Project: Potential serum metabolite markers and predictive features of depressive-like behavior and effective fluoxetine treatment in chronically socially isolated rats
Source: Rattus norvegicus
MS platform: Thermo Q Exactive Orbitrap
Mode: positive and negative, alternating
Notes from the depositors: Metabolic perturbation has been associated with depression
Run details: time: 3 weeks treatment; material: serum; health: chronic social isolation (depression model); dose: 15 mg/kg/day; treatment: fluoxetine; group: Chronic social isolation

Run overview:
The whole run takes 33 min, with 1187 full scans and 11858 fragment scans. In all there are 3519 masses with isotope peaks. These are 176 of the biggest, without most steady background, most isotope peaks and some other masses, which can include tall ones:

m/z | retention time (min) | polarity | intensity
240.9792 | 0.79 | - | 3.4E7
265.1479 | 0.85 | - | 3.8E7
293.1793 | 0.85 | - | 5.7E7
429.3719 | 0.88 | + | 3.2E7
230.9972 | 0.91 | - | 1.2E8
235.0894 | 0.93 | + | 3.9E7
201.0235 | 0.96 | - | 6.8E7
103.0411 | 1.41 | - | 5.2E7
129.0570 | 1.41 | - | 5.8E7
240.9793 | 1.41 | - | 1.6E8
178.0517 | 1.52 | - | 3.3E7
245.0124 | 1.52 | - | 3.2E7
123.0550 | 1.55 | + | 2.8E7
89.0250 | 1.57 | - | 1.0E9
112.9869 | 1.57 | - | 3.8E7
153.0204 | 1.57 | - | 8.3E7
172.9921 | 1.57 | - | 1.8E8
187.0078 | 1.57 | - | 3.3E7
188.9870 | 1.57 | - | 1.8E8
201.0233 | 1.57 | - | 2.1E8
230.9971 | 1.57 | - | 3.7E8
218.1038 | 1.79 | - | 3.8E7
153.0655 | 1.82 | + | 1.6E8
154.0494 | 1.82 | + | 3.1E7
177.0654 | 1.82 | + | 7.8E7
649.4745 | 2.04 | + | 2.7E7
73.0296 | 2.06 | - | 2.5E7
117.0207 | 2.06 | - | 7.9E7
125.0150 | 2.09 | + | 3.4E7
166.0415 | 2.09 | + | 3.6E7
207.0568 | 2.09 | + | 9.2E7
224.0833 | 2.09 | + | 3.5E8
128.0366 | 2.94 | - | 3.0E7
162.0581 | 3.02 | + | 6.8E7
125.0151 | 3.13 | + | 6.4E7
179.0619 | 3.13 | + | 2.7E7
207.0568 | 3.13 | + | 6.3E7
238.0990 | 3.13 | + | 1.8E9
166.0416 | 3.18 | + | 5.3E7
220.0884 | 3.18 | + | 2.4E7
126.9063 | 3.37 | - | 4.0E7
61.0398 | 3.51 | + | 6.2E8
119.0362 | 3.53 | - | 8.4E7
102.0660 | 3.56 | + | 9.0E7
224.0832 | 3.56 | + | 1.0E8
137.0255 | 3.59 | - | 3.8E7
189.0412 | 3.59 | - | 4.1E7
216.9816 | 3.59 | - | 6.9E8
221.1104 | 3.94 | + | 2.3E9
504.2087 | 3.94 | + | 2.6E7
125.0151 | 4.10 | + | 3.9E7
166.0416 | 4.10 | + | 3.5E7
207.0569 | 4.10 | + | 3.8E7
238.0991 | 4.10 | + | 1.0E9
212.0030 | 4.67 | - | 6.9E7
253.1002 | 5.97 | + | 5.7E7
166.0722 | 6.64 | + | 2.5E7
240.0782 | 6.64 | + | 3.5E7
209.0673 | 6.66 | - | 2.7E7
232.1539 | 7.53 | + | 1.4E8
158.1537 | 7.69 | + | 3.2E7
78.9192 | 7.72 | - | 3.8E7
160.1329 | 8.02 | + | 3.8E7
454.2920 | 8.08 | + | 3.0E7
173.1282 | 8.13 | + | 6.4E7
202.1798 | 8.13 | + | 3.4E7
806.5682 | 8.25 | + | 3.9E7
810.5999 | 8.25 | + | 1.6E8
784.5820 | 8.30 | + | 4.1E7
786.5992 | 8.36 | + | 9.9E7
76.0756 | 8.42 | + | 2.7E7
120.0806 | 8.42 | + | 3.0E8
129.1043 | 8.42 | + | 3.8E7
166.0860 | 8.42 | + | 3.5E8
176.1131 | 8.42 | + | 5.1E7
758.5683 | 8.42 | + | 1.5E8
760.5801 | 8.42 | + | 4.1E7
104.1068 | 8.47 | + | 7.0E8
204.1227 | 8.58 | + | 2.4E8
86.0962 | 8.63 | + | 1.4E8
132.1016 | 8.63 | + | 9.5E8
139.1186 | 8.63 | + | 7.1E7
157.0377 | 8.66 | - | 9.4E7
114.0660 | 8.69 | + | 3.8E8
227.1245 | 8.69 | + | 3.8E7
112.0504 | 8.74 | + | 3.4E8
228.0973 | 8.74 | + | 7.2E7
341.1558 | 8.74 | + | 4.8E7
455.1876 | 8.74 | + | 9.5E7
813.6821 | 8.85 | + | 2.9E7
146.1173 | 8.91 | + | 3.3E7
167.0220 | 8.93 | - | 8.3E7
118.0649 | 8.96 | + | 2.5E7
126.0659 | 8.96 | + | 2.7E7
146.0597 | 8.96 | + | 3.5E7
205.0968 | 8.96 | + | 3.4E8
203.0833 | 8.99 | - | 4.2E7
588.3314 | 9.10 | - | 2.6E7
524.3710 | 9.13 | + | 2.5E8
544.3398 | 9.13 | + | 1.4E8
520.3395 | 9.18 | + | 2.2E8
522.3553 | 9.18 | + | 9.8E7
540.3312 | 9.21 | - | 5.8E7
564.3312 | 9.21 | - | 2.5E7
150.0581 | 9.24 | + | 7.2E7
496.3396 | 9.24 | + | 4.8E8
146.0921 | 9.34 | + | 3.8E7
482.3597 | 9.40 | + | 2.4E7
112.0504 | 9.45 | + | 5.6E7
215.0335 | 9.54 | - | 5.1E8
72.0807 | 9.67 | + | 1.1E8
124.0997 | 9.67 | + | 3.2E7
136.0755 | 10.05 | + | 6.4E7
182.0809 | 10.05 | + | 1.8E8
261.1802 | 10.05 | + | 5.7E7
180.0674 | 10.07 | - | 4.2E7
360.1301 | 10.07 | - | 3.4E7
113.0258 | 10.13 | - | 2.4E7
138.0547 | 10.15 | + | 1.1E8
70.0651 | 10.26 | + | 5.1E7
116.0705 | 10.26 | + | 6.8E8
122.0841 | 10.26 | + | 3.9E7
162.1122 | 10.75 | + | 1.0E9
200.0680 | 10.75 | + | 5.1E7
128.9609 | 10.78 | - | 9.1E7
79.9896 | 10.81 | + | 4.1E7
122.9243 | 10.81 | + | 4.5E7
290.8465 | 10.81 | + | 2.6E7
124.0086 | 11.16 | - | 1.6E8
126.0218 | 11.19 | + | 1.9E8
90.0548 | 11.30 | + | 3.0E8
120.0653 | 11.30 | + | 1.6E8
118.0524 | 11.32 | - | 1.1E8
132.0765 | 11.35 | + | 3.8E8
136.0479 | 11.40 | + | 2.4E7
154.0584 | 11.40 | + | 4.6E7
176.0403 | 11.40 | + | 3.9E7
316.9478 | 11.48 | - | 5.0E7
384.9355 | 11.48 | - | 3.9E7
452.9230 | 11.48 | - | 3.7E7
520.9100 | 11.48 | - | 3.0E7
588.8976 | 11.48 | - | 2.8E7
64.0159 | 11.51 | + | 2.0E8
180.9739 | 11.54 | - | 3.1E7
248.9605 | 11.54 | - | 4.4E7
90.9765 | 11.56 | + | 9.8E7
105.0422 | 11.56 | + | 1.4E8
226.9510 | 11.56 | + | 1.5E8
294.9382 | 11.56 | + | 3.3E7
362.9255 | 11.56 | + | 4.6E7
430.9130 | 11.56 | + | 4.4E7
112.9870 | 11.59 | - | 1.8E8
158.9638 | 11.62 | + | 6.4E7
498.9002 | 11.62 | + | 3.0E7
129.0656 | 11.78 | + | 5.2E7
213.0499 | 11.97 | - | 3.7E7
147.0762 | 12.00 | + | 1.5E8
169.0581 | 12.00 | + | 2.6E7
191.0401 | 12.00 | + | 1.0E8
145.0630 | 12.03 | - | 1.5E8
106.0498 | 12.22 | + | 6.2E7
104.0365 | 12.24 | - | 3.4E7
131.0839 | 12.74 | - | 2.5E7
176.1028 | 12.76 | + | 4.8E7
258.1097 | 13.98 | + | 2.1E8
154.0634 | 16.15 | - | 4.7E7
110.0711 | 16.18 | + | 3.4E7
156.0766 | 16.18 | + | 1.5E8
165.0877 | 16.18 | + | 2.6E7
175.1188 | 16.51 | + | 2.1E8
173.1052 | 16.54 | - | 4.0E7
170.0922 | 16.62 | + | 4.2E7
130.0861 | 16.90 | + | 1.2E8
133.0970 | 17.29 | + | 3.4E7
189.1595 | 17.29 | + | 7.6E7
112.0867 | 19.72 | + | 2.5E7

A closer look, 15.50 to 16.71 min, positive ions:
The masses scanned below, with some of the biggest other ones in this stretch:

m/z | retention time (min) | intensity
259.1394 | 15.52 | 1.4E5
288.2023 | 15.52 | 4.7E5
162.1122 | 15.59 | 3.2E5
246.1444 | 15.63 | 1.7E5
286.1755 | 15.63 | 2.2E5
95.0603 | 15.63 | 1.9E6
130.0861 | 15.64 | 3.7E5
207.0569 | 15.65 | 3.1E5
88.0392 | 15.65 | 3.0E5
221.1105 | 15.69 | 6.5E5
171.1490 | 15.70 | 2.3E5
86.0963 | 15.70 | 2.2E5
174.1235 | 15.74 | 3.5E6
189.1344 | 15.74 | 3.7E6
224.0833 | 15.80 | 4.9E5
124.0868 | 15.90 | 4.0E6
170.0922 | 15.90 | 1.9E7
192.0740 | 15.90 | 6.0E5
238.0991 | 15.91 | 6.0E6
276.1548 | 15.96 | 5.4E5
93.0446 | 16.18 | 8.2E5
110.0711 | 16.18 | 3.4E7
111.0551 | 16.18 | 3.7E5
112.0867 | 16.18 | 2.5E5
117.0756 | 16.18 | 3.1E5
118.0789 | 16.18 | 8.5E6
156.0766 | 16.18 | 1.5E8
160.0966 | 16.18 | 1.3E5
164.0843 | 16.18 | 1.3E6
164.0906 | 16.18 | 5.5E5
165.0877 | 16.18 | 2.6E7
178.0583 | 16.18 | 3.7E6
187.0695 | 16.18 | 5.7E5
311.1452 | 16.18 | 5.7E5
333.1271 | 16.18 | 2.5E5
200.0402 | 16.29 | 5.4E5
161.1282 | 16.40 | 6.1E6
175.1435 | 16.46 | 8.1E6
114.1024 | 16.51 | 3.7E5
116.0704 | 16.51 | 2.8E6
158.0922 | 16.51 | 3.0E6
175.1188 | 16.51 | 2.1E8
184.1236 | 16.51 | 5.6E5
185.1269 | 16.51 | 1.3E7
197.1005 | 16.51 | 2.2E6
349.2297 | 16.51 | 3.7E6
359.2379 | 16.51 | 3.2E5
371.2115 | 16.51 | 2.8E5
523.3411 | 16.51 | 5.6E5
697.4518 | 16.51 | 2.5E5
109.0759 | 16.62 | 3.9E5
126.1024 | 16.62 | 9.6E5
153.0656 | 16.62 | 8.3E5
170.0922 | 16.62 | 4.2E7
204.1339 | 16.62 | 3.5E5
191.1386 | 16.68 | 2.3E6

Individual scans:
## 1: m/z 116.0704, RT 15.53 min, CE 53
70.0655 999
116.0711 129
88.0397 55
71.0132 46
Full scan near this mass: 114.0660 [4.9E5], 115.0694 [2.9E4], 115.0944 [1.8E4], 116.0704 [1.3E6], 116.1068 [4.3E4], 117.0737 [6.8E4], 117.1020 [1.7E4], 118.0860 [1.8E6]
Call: C5H10NO2+; most likely C5H9NO2 as [M+H]+. No structure assigned.
Peak assignments: 70.0655 C4H8N+ loss of CH2O2; 71.0132 C3H3O2+ loss of C2H7N; 88.0397 C3H6NO2+ loss of C2H4; 116.0711 C5H10NO2+ (precursor)
Structure candidates for C5H9NO2 [M+H]+, most likely first: Proline, O=C(O)C1CCCN1 (0.41); none of these (0.59)

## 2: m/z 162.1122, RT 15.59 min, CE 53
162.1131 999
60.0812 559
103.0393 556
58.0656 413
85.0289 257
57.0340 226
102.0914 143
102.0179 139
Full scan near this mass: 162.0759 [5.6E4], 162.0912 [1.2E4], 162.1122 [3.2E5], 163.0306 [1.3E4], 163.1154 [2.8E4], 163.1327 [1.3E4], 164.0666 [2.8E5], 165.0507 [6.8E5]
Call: Composition C7H16NO3+; not identified further.
Peak assignments: 57.0340 C3H5O+ loss of C4H11NO2; 58.0656 C3H8N+ loss of C4H8O3; 60.0812 C3H10N+ loss of C4H6O3; 85.0289 C4H5O2+; 102.0914 C5H12NO+ loss of C2H4O2; 103.0393 C4H7O3+ loss of C3H9N; 162.1131 C7H16NO3+ (precursor)

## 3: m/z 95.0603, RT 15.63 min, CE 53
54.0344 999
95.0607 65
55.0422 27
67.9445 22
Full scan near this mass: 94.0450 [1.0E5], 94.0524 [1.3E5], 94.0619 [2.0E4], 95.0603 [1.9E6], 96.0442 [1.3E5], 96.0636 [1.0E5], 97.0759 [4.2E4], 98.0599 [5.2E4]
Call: Composition C5H7N2+; not identified further.
Peak assignments: 54.0344 C3H4N+ loss of C2H3N; 95.0607 C5H7N2+ (precursor)

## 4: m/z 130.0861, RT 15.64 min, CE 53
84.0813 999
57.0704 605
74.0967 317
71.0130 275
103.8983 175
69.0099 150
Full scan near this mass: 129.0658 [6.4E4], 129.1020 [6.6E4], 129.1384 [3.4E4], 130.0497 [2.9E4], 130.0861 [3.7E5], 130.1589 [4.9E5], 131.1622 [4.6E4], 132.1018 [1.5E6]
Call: Composition C6H12NO2+; not identified further. May be an in-source fragment.
Peak assignments: 57.0704 C4H9+ loss of C2H3NO2; 71.0130 C3H3O2+ loss of C3H9N; 74.0967 C4H12N+ loss of C2O2; 84.0813 C5H10N+ loss of CH2O2

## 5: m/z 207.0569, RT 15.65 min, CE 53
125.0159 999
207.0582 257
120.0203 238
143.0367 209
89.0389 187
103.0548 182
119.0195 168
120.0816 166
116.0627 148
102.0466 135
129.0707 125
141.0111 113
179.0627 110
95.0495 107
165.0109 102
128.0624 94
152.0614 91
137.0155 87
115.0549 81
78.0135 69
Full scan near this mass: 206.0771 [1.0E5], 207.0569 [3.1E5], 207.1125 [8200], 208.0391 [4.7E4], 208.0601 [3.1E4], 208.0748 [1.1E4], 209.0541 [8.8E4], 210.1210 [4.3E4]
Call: The ion is best explained as C12H12ClO+.
Peak assignments: 89.0389 C7H5+ loss of C5H7ClO; 95.0495 C6H7O+ loss of C6H5Cl; 102.0466 C8H6+•; 103.0548 C8H7+ loss of C4H5ClO; 115.0549 C9H7+ loss of C3H5ClO; 116.0627 C9H8+•; 125.0159 C7H6Cl+ loss of C5H6O; 129.0707 C10H9+ loss of C2H3ClO; 137.0155 C8H6Cl+ loss of C4H6O; 141.0111 C7H6ClO+ loss of C5H6; 165.0109 C9H6ClO+ loss of C3H6; 179.0627 C11H12Cl+ loss of CO; 207.0582 C12H12ClO+ (precursor)

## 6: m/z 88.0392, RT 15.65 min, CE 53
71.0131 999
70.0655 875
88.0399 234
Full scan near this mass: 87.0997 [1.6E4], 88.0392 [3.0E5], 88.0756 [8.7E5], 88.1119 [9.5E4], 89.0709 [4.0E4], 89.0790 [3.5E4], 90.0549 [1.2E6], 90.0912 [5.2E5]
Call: Composition C3H6NO2+; not identified further.
Peak assignments: 71.0131 C3H3O2+ loss of NH3; 88.0399 C3H6NO2+ (precursor)

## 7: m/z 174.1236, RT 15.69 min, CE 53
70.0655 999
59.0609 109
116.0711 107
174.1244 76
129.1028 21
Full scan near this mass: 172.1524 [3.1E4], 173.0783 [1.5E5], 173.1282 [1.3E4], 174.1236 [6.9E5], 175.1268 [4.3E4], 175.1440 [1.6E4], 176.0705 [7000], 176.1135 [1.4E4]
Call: [M+H]+, C7H15N3O2, CC(N)=NCCCC(N)C(=O)O, NIO [level 2].
Peak assignments: 59.0609 C2H7N2+ loss of C5H9NO2; 70.0655 C4H8N+ loss of C3H8N2O2; 116.0711 C5H10NO2+ from *CCCC(N)C(=O)O; 129.1028 C6H13N2O+ loss of CH3NO; 174.1244 C7H16N3O2+ (precursor)

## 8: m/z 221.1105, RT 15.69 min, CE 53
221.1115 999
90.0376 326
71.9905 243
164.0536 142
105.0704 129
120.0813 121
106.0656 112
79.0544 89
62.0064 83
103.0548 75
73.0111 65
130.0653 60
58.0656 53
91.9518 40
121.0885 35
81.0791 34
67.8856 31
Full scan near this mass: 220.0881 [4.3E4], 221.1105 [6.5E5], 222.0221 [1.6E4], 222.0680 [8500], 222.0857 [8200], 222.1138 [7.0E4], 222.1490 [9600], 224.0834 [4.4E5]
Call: Xylazine, C12H16N2S, [M+H]+, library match (level 2). SMILES Cc1cccc(C)c1NC1=NCCCS1.
Peak assignments: 58.0656 C3H8N+ loss of C9H9NS; 62.0064 CH4NS+ loss of C11H13N; 71.9905 C2H2NS+ loss of C10H15N; 73.0111 C3H5S+ loss of C9H12N2; 90.0376 C3H8NS+ loss of C9H9N; 103.0548 C8H7+ loss of C4H10N2S; 105.0704 C8H9+ from *c1c(C)cccc1C; 106.0656 C7H8N+ loss of C5H9NS; 120.0813 C8H10N+ from *Nc1c(C)cccc1C; 121.0885 C8H11N+•; 130.0653 C9H8N+ loss of C3H9NS; 164.0536 C9H10NS+ loss of C3H7N; 221.1115 C12H17N2S+ (precursor)

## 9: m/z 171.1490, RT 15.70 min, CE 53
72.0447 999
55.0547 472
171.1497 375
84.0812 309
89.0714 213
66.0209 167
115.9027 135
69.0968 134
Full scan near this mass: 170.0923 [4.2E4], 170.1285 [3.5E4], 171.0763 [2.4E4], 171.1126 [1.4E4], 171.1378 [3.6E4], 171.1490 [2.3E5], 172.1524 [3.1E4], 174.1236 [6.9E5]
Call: C9H19N2O+; most likely C9H18N2O as [M+H]+. No structure assigned.
Peak assignments: 55.0547 C4H7+ loss of C5H12N2O; 72.0447 C3H6NO+ loss of C6H13N; 84.0812 C5H10N+ loss of C4H9NO; 89.0714 C3H9N2O+ loss of C6H10; 171.1497 C9H19N2O+ (precursor)

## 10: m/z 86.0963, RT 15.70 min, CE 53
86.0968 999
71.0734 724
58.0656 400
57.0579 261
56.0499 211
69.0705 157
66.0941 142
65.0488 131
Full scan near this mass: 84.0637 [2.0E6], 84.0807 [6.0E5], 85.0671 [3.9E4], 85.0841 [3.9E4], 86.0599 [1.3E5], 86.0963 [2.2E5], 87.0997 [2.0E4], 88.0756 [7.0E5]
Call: Composition C5H12N+; not identified further.
Peak assignments: 56.0499 C3H6N+ loss of C2H6; 58.0656 C3H8N+ loss of C2H4; 69.0705 C5H9+ loss of NH3; 86.0968 C5H12N+ (precursor)

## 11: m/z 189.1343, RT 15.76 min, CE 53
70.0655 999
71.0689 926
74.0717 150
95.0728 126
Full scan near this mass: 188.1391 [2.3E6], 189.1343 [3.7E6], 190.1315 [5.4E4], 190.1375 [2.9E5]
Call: C7H17N4O2+; most likely C7H16N4O2 as [M+H]+. No structure assigned.
Peak assignments: 70.0655 C4H8N+ loss of C3H9N3O2
Structure candidates for C7H16N4O2 [M+H]+, most likely first: Targinine, CNC(=N)NCCCC(N)C(=O)O (0.38); N(5)-methyl-arginine, CN(CCCC(N)C(=O)O)C(=N)N (0.13); none of these (0.49)

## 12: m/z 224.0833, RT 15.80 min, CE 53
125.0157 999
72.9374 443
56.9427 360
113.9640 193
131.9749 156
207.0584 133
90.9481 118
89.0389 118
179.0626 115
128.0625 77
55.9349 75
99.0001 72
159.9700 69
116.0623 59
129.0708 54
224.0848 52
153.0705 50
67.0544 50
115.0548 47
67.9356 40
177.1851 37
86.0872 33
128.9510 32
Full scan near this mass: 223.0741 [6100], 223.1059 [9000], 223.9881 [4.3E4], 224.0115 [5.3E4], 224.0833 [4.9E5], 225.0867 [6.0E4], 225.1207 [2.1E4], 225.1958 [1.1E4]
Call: Composition C12H15ClNO+; not identified further.
Peak assignments: 67.0544 C5H7+ loss of C7H8ClNO; 89.0389 C7H5+ loss of C5H10ClNO; 99.0001 C5H4Cl+ loss of C7H11NO; 115.0548 C9H7+ loss of C3H8ClNO; 125.0157 C7H6Cl+ loss of C5H9NO; 129.0708 C10H9+ loss of C2H6ClNO; 179.0626 C11H12Cl+ loss of CH3NO; 207.0584 C12H12ClO+ loss of NH3; 224.0848 C12H15ClNO+ (precursor)

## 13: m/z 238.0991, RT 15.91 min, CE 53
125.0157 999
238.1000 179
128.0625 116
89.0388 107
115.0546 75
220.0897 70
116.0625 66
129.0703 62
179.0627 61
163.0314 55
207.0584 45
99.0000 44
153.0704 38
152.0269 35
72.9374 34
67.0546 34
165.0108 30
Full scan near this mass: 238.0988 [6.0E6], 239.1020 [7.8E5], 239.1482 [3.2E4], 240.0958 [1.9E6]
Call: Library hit: Ketamine; C13H16ClNO; [M+H]+; CNC1(c2ccccc2Cl)CCCCC1=O.
Peak assignments: 67.0546 C5H7+ loss of C8H10ClNO; 89.0388 C7H5+ loss of C6H12ClNO; 99.0000 C5H4Cl+ loss of C8H13NO; 115.0546 C9H7+ loss of C4H10ClNO; 125.0157 C7H6Cl+ chlorobenzyl; 128.0625 C10H8+•; 129.0703 C10H9+ loss of C3H8ClNO; 152.0269 C8H7ClN+ loss of C5H10O; 163.0314 C10H8Cl+ loss of C3H9NO; 165.0108 C9H6ClO+ loss of C4H11N; 238.1000 C13H17ClNO+ (precursor)

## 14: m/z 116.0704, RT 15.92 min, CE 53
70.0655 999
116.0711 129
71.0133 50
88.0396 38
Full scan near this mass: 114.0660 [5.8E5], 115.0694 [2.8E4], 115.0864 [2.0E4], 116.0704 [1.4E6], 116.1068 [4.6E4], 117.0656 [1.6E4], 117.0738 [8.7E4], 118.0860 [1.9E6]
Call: C5H10NO2+; most likely C5H9NO2 as [M+H]+. No structure assigned.
Peak assignments: 70.0655 C4H8N+ loss of CH2O2; 71.0133 C3H3O2+ loss of C2H7N; 116.0711 C5H10NO2+ (precursor)
Structure candidates for C5H9NO2 [M+H]+, most likely first: Proline, O=C(O)C1CCCN1 (0.41); none of these (0.59)

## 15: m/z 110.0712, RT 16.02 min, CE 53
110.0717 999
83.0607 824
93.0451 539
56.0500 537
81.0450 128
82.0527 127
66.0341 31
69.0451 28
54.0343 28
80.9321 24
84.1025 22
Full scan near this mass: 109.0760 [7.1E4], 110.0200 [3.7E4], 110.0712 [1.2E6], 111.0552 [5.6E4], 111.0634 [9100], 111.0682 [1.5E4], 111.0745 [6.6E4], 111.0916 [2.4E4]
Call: Composition C5H8N3+; not identified further. May be an in-source fragment.
Peak assignments: 56.0500 C3H6N+ loss of C2H2N2; 81.0450 C4H5N2+ loss of CH3N; 83.0607 C4H7N2+ loss of HCN; 93.0451 C5H5N2+ loss of NH3; 110.0717 C5H8N3+ (precursor)

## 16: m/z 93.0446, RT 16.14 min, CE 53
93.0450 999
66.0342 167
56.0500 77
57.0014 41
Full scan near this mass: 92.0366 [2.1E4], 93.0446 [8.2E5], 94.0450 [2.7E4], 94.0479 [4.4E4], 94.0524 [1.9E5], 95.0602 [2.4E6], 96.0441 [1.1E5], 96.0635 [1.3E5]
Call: Comes out with scan 15, whose fragments include this mass, so it may be a piece broken off in the ion source. Going by this scan only: Composition C5H5N2+; not identified further. May be an in-source fragment.
Peak assignments: 66.0342 C4H4N+ loss of HCN; 93.0450 C5H5N2+ (precursor)

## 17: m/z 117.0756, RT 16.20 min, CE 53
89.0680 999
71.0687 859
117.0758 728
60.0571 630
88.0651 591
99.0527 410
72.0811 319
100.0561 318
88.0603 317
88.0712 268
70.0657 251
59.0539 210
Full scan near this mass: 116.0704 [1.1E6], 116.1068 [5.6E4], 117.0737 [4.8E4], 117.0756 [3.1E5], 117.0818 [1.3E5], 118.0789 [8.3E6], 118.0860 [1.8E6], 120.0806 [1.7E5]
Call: No confident formula. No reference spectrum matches.

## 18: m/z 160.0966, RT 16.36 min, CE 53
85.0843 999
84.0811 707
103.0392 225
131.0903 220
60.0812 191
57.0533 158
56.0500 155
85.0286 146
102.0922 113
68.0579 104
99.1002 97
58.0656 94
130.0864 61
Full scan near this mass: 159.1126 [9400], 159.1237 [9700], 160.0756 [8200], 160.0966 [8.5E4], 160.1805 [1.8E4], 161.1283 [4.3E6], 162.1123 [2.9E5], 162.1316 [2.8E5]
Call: Ion formula probably C7H14NO3+.
Peak assignments: 56.0500 C3H6N+ loss of C4H8O3; 58.0656 C3H8N+ loss of C4H6O3; 60.0812 C3H10N+ loss of C4H4O3; 84.0811 C5H10N+ loss of C2H4O3; 85.0286 C4H5O2+ loss of C3H9NO; 102.0922 C5H12NO+ loss of C2H2O2; 103.0392 C4H7O3+ loss of C3H7N; 130.0864 C6H12NO2+ loss of CH2O

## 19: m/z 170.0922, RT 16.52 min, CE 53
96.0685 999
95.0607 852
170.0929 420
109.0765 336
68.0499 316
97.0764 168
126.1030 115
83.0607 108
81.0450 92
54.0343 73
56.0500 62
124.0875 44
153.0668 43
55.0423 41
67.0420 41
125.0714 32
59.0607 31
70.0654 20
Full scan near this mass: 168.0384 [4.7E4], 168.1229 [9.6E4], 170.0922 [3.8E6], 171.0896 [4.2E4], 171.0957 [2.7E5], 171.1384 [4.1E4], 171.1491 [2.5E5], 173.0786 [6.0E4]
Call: Neutral formula C7H11N3O2 ([M+H]+); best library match 3-methylhistidine, SMILES Cn1cncc1CC(N)C(=O)O. The spectrum does not separate it from 1-Methyl-L-histidine (Cn1cnc(CC(N)C(=O)O)c1).
Peak assignments: 54.0343 C3H4N+ loss of C4H8N2O2; 56.0500 C3H6N+ loss of C4H6N2O2; 68.0499 C4H6N+ loss of C3H6N2O2; 70.0654 C4H8N+ loss of C3H4N2O2; 81.0450 C4H5N2+ loss of C3H7NO2; 83.0607 C4H7N2+ loss of C3H5NO2; 95.0607 C5H7N2+ loss of C2H5NO2; 97.0764 C5H9N2+ loss of C2H3NO2; 109.0765 C6H9N2+ loss of CH3NO2; 125.0714 C6H9N2O+ loss of CH3NO; 126.1030 C6H12N3+ loss of CO2; 153.0668 C7H9N2O2+ loss of NH3; 170.0929 C7H12N3O2+ (precursor)

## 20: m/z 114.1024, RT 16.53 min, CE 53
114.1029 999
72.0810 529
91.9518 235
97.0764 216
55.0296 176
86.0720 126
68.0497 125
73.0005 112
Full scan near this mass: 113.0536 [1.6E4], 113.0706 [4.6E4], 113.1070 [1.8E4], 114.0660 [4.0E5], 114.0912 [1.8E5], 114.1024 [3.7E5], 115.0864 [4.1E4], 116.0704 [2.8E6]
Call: C5H12N3+; most likely C5H11N3 as [M+H]+. No structure assigned.
Peak assignments: 55.0296 C2H3N2+ loss of C3H9N; 68.0497 C4H6N+ loss of CH6N2; 72.0810 C4H10N+ loss of CH2N2; 86.0720 C3H8N3+ loss of C2H4; 97.0764 C5H9N2+ loss of NH3; 114.1029 C5H12N3+ (precursor)
Structure candidates for C5H11N3 [M+H]+, most likely first: pyrrolidine-1-carboximidamide, N=C(N)N1CCCC1 (0.25); none of these (0.75)

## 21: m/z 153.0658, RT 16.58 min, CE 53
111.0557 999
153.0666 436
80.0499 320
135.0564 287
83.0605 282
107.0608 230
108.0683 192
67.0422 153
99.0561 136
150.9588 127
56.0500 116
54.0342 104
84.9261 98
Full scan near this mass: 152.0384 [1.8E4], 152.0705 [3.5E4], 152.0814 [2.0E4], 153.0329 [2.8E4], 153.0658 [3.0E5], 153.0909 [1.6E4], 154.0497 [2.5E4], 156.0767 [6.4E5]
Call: Comes out with scan 19, and the two masses fit one molecule, C7H11N3O2, as [M+H]+ there and [M+H-NH3]+ here. So this ion is probably C7H9N2O2+.
Peak assignments: 54.0342 C3H4N+ loss of C4H5NO2; 56.0500 C3H6N+ loss of C4H3NO2; 80.0499 C5H6N+ loss of C2H3NO2; 83.0605 C4H7N2+ loss of C3H2O2; 99.0561 C4H7N2O+ loss of C3H2O; 107.0608 C6H7N2+ loss of CH2O2; 108.0683 C6H8N2+•; 111.0557 C5H7N2O+ loss of C2H2O; 135.0564 C7H7N2O+ loss of H2O; 153.0666 C7H9N2O2+ (precursor)

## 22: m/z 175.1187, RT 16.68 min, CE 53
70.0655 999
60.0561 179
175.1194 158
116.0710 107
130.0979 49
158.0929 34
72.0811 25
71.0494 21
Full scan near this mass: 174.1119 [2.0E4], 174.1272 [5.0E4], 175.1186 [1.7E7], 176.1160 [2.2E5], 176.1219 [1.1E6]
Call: Putatively Arginine (C6H14N4O2, [M+H]+): N=C(N)NCCCC(N)C(=O)O.
Peak assignments: 70.0655 C4H8N+ loss of C2H7N3O2; 71.0494 C4H7O+ loss of C2H8N4O; 72.0811 C4H10N+ loss of C2H5N3O2; 116.0710 C5H10NO2+ from *CCCC(N)C(=O)O; 130.0979 C5H12N3O+ loss of CH3NO; 158.0929 C6H12N3O2+ loss of NH3; 175.1194 C6H15N4O2+ (precursor)

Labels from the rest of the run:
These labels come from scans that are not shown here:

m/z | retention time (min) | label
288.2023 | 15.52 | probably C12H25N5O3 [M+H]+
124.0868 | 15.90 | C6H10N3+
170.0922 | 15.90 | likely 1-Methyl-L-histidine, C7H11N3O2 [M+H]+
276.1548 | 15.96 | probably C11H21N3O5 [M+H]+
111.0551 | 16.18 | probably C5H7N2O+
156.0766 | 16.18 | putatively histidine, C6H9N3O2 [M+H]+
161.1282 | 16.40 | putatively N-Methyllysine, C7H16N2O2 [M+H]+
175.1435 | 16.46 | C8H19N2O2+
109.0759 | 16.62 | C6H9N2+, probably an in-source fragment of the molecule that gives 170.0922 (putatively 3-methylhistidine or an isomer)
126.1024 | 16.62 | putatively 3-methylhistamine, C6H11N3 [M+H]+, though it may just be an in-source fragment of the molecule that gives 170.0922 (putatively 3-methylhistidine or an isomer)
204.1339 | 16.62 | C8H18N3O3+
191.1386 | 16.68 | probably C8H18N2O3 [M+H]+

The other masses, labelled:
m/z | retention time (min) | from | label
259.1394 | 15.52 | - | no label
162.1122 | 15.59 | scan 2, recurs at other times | C7H16NO3+ (perhaps background, or a peak's tail)
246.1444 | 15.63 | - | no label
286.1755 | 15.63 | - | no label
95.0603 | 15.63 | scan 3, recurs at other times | C5H7N2+ (perhaps background, or a peak's tail)
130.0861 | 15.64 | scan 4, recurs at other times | C6H12NO2+ (perhaps background, or a peak's tail)
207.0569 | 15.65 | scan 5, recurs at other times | C12H12ClO+ (perhaps background, or a peak's tail)
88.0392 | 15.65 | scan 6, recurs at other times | C3H6NO2+ (perhaps background, or a peak's tail)
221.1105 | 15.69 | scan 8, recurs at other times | putatively Xylazine, C12H16N2S [M+H]+ (perhaps background, or a peak's tail)
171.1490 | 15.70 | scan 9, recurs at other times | probably C9H18N2O [M+H]+ (perhaps background, or a peak's tail)
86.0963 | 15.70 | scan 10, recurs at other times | C5H12N+ (perhaps background, or a peak's tail)
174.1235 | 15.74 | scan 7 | putatively NIO, C7H15N3O2 [M+H]+
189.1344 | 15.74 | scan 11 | probably C7H16N4O2 [M+H]+
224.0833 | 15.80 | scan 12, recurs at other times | C12H15ClNO+ (perhaps background, or a peak's tail)
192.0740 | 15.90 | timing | probably [M+Na]+ of the molecule that gives 170.0922 (likely 1-Methyl-L-histidine)
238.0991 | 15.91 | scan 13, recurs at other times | putatively Ketamine, C13H16ClNO [M+H]+ (perhaps background, or a peak's tail)
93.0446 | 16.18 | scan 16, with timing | C5H5N2+, probably an in-source fragment of the molecule that gives 110.0711 (C5H8N3+)
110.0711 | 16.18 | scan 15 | C5H8N3+
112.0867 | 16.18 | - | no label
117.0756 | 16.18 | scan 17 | no label
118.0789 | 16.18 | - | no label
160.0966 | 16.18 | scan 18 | tentatively C7H14NO3+
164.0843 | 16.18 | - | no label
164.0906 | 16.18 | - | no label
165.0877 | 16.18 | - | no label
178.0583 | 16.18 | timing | probably [M+Na]+ of the molecule that gives 156.0766 (putatively histidine)
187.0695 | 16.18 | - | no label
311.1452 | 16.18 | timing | probably [2M+H]+ of the molecule that gives 156.0766 (putatively histidine)
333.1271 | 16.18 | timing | probably [2M+Na]+ of the molecule that gives 156.0766 (putatively histidine)
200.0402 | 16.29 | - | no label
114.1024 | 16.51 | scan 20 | probably C5H11N3 [M+H]+
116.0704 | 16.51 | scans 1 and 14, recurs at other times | probably C5H9NO2 [M+H]+ (perhaps background, or a peak's tail)
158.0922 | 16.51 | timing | probably [M+H-NH3]+ of the molecule that gives 175.1188 (putatively Arginine)
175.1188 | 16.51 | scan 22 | putatively Arginine, C6H14N4O2 [M+H]+
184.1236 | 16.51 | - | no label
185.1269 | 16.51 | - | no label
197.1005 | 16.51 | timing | probably [M+Na]+ of the molecule that gives 175.1188 (putatively Arginine)
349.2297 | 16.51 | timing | probably [2M+H]+ of the molecule that gives 175.1188 (putatively Arginine)
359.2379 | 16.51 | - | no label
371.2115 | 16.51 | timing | probably [2M+Na]+ of the molecule that gives 175.1188 (putatively Arginine)
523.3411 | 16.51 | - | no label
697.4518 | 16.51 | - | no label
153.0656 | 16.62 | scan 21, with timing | probably [M+H-NH3]+ of the molecule that gives 170.0922 (putatively 3-methylhistidine or an isomer)
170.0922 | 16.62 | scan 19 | putatively 3-methylhistidine or an isomer, C7H11N3O2 [M+H]+

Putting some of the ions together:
- At 15.90 min, 2 masses probably come from one molecule, likely 1-Methyl-L-histidine (C7H11N3O2): 170.0922 [M+H]+ and 192.0740 [M+Na]+.
- At 16.18 min, 4 masses probably come from one molecule, putatively histidine (C6H9N3O2): 156.0766 [M+H]+, 178.0583 [M+Na]+, 311.1452 [2M+H]+ and 333.1271 [2M+Na]+.
- At 16.51 min, 5 masses probably come from one molecule, putatively Arginine (C6H14N4O2): 175.1188 [M+H]+, 197.1005 [M+Na]+, 349.2297 [2M+H]+, 371.2115 [2M+Na]+ and 158.0922 [M+H-NH3]+.
- At 16.62 min, 3 masses probably come from one molecule, putatively 3-methylhistidine or an isomer (C7H11N3O2): 170.0922 [M+H]+, 153.0656 [M+H-NH3]+ and 109.0759 fragment.